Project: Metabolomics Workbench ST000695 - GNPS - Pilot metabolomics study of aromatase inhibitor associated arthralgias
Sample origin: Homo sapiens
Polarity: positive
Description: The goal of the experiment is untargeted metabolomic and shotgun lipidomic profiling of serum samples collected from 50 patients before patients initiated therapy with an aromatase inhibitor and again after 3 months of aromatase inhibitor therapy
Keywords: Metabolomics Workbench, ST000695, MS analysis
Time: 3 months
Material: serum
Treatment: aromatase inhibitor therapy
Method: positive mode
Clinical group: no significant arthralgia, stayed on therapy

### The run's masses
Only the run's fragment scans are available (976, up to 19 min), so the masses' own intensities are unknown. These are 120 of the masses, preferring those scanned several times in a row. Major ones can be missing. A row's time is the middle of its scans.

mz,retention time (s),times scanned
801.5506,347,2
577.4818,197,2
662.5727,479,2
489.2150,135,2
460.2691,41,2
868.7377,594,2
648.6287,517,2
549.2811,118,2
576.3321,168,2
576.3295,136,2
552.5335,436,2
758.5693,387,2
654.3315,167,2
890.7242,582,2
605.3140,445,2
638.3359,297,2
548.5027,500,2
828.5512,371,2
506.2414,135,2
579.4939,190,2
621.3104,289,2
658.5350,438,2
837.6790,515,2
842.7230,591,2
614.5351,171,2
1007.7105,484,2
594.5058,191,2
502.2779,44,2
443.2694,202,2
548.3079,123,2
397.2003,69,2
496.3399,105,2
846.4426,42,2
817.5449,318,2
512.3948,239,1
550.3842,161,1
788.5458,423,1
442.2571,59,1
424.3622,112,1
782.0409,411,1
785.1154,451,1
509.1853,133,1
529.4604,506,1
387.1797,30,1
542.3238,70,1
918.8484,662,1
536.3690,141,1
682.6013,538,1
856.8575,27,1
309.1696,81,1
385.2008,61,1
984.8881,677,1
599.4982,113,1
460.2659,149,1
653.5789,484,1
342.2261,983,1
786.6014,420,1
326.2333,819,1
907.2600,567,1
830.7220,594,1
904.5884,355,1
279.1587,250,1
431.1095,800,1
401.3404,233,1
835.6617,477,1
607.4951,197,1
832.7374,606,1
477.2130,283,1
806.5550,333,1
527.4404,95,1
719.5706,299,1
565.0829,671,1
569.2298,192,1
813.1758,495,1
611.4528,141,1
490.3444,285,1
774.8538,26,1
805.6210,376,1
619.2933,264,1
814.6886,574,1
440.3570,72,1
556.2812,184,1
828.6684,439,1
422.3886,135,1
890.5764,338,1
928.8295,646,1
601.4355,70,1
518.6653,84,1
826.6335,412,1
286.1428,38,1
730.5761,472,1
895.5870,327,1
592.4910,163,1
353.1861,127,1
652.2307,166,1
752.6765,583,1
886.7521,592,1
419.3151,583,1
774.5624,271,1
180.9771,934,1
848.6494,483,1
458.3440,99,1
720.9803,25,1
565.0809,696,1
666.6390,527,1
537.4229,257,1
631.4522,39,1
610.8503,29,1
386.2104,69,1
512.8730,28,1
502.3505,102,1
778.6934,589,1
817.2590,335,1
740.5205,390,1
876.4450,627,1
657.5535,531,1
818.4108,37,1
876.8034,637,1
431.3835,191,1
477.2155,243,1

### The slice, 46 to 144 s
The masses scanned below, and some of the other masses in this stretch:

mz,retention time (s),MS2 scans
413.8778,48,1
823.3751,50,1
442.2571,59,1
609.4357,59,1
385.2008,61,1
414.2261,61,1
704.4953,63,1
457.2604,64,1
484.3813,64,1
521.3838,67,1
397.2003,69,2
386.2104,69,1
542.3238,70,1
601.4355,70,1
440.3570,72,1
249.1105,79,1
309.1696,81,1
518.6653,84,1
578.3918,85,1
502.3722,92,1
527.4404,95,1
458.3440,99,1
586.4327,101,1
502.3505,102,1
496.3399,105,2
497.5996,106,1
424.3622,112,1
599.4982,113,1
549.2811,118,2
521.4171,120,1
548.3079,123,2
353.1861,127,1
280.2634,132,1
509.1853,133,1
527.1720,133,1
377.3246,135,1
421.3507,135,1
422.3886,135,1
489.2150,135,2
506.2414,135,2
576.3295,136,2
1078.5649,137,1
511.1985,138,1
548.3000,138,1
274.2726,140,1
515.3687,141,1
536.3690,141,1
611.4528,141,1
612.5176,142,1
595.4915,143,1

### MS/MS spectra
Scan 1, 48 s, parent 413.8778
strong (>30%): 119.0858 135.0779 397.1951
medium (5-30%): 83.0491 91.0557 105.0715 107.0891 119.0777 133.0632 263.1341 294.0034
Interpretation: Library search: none. No confident formula. Low-mass fragments fit 119.0858 C9H11+, 91.0557 C7H7+.

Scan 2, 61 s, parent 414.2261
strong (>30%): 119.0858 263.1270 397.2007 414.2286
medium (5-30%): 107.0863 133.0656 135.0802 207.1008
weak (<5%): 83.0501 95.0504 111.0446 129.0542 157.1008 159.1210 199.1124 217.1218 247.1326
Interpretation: Ion formula C24H32NO5+; adduct and structure open. Confidence 0.99.
Peaks:
- 107.0863 C8H11+
- 119.0858 C9H11+
- 133.0656 C9H9O+
- 135.0802 C9H11O+
- 207.1008 C12H15O3+
- 247.1326 C15H19O3+
- 263.1270 C15H19O4+
- 397.2007 C24H29O5+ (loss of NH3)
- 414.2286 C24H32NO5+ (precursor)

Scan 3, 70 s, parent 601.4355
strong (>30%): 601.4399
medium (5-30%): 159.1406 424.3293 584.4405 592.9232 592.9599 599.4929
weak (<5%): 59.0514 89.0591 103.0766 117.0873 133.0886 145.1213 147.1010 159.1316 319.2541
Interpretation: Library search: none. No confident formula. Low-mass fragments fit 103.0766 C5H11O2+, 89.0591 C4H9O2+.

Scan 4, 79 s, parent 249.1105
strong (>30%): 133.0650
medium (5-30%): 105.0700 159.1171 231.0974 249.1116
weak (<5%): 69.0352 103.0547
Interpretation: Ion formula C14H17O4+; adduct and structure open. Confidence 1.00.
Peaks:
- 105.0700 C8H9+
- 133.0650 C9H9O+
- 159.1171 C12H15+ (loss of C2H2O4)
- 249.1116 C14H17O4+ (precursor)

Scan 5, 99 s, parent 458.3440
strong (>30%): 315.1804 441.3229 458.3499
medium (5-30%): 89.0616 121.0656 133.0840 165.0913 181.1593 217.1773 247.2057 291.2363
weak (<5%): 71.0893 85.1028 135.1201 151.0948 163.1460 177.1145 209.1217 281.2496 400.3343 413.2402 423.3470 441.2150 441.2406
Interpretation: Ion C25H48NO6+, likely [M+NH4]+ of C25H44O6; structure open. Confidence 0.97.
Candidates for C25H44O6 [M+NH4]+, with the chance of each:
- 50% CCCCCCC(C)(C)c1ccc(OCCOCCOCCOCCOCCO)cc1
- 6% CCCCCCCCCc1ccc(OCCOCCOCCOCCOCCO)cc1
- 4% CCC(C)CCC(CC)c1ccc(OCCOCCOCCOCCOCCO)cc1
- 4% CCCCCC(C)(CC)c1ccc(OCCOCCOCCOCCOCCO)cc1
- 36% other
Peaks:
- 121.0656 C8H9O+
- 165.0913 C10H13O2+
- 181.1593 C12H21O+
- 247.2057 C17H27O+
- 315.1804 C16H27O6+
- 441.3229 C25H45O6+ (loss of NH3)
- 458.3499 C25H48NO6+ (precursor)

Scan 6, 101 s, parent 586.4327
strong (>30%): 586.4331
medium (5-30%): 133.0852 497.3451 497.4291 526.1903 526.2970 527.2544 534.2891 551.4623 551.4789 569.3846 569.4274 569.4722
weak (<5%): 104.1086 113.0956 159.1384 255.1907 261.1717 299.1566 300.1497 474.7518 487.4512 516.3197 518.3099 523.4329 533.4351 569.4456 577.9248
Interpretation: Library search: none. No confident formula.

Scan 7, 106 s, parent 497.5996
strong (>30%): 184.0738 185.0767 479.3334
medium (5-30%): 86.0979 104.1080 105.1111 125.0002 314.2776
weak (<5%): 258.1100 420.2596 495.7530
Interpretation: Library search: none. No confident formula. Low-mass fragments fit 104.1080 C5H14NO+, 86.0979 C5H12N+.

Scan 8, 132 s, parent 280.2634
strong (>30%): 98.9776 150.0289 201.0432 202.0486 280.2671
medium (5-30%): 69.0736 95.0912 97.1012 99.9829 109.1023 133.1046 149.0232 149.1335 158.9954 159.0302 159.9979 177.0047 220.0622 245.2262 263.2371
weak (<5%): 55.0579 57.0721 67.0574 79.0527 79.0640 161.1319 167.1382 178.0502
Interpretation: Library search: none. No confident formula. Losses from the precursor: NH3 to 263.2371, H2O + NH3 to 245.2262. Low-mass fragments fit 149.1335 C11H17+, 109.1023 C8H13+, 97.1012 C7H13+.

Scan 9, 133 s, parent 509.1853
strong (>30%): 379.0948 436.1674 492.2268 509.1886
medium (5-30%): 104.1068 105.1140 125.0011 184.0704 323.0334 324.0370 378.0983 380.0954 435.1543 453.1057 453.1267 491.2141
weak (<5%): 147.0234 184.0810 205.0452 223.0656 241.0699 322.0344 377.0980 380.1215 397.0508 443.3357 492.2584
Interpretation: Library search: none. No confident formula. Losses from the precursor: C4H8 to 453.1267. Low-mass fragments fit 105.1140 C3H13N4+, 104.1068 C5H14NO+.

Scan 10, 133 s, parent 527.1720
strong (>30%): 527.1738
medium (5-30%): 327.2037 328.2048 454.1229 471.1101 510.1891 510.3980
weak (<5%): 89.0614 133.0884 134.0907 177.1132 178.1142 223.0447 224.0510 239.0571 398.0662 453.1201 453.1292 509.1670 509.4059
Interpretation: Best ion formula, uncertain: C23H38KO7P2+. Another ion of the same compound would help confirm this.

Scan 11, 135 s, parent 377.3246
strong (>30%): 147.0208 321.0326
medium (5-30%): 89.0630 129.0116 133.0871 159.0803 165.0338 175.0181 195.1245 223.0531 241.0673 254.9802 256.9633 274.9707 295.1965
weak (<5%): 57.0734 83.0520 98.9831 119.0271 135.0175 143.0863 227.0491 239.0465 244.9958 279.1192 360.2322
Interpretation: Best ion formula, uncertain: C21H45O5+.

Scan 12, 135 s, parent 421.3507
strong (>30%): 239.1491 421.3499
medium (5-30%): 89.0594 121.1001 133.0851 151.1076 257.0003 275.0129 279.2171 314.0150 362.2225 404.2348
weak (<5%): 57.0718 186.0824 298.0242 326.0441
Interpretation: Ion C23H49O6+, likely [M+H]+ of C23H48O6; structure open. Confidence 0.71. Class: Organooxygen compounds. A better scan would help confirm this.
Candidates for C23H48O6 [M+H]+, with the chance of each:
- 18% CC(C)CC(C)CCCC(C)CCOCCOCCOCCOCCOCCO
- 10% 2-[2-[2-[2-(2-tridecoxyethoxy)ethoxy]ethoxy]ethoxy]ethanol, CCCCCCCCCCCCCOCCOCCOCCOCCOCCO
- 8% CCC(CCCCCCOCCOCCOCCOCCOCCO)CC(C)C
- 8% CCCCCCCCCC(CCC)OCCOCCOCCOCCOCCO
- 5% CC(C)CCCCCCCCCCOCCOCCOCCOCCOCCO
- 51% other
Peaks:
- 239.1491 C10H23O6+
- 279.2171 C14H31O5+
- 421.3499 C23H49O6+ (precursor)

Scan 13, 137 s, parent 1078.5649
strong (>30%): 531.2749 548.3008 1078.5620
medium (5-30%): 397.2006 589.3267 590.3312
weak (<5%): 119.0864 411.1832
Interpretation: Best ion formula, uncertain: C66H80NO12+. Another ion of the same compound would help confirm this. Much of the strong signal is not assigned to this ion.

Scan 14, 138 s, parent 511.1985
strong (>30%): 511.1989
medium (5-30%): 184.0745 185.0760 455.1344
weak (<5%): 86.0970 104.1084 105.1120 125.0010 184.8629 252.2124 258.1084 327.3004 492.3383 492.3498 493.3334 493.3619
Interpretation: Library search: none. No confident formula. Low-mass fragments fit 104.1084 C5H14NO+, 86.0970 C5H12N+.

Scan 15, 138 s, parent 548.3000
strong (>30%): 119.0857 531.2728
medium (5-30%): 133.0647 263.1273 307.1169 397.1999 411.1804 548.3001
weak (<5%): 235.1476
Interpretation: Ion C33H42NO6+, likely [M+NH4]+ of C33H38O6; structure open. Confidence 0.90.
Peaks:
- 119.0857 C9H11+
- 133.0647 C9H9O+
- 263.1273 C15H19O4+
- 307.1169 C16H19O6+
- 397.1999 C24H29O5+
- 411.1804 C24H27O6+
- 531.2728 C33H39O6+ (loss of NH3)
- 548.3001 C33H42NO6+ (precursor)

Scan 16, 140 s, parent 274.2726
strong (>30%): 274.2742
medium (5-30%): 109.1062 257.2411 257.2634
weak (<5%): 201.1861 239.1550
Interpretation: Best ion formula, uncertain: C16H36NO2+. A better scan would help confirm this.

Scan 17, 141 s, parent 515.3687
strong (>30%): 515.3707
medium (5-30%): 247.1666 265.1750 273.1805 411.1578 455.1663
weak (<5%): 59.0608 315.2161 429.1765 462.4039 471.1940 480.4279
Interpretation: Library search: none. Tentative formulas, best first: C27H51N2O7+, score 0.13.

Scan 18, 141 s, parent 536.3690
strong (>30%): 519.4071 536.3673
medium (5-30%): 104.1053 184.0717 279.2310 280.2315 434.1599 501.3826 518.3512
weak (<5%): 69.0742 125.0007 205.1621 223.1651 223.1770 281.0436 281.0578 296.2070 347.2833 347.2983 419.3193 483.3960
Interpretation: Best ion formula, uncertain: C27H55NO7P+. A better scan would help confirm this.

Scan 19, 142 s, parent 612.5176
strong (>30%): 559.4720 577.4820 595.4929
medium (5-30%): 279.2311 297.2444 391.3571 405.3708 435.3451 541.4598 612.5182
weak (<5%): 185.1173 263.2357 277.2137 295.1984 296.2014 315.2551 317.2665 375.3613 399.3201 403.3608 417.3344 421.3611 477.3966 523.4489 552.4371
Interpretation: Ion C36H70NO6+, likely [M+NH4]+ of C36H66O6; structure open. Confidence 0.86.
Peaks:
- 279.2311 C18H31O2+
- 297.2444 C18H33O3+
- 315.2551 C18H35O4+
- 391.3571 C26H47O2+
- 405.3708 C27H49O2+
- 541.4598 C36H61O3+
- 559.4720 C36H63O4+ (loss of 2 H2O + NH3)
- 577.4820 C36H65O5+ (loss of H2O + NH3)
- 595.4929 C36H67O6+ (loss of NH3)
- 612.5182 C36H70NO6+ (precursor)

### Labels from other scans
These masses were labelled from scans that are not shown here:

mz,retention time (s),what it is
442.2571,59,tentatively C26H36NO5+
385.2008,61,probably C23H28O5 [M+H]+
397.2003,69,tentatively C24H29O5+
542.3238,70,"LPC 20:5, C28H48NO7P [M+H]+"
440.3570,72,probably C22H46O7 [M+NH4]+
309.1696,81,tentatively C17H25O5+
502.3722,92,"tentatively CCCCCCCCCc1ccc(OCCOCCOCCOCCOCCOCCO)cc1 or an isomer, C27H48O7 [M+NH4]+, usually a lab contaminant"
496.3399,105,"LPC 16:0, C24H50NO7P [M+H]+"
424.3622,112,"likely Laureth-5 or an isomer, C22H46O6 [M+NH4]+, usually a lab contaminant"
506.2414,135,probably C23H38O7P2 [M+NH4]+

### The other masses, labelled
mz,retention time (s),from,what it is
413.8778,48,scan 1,unknown
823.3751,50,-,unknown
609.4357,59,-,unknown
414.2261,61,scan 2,C24H32NO5+
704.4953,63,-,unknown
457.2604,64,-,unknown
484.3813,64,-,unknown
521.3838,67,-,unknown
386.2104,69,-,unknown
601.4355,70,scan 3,unknown
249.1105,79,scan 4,C14H17O4+
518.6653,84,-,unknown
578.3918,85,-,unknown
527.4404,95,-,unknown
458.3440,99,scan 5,probably C25H44O6 [M+NH4]+
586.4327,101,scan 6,unknown
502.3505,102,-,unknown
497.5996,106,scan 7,unknown
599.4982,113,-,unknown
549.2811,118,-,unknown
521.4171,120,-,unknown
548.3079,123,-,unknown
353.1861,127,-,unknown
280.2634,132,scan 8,unknown
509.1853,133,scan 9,unknown
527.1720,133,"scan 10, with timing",probably [M+K]+ of the molecule that gives 506.2414 (C23H38O7P2)
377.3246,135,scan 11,tentatively C21H45O5+
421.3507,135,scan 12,probably C23H48O6 [M+H]+
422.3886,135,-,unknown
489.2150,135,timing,probably [M+H]+ of the molecule that gives 506.2414 (C23H38O7P2)
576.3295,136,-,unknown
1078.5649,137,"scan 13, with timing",probably [2M+NH4]+ of the molecule that gives 548.3000 (C33H38O6)
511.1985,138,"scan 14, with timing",probably [M+Na]+ of the molecule that gives 506.2414 (C23H38O7P2)
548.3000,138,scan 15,probably C33H38O6 [M+NH4]+
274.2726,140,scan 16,tentatively C16H36NO2+
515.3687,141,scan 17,unknown
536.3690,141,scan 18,tentatively C27H55NO7P+
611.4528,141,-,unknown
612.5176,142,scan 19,probably C36H66O6 [M+NH4]+
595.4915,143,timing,probably [M+H]+ of the molecule that gives 612.5176 (C36H66O6)

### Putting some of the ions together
- At 135 s, 4 masses probably come from one molecule, C23H38O7P2: 506.2414 [M+NH4]+, 489.2150 [M+H]+, 511.1985 [M+Na]+ and 527.1720 [M+K]+.
- At 138 s, 2 masses probably come from one molecule, C33H38O6: 548.3000 [M+NH4]+ and 1078.5649 [2M+NH4]+.
- At 142 s, 2 masses probably come from one molecule, C36H66O6: 612.5176 [M+NH4]+ and 595.4915 [M+H]+.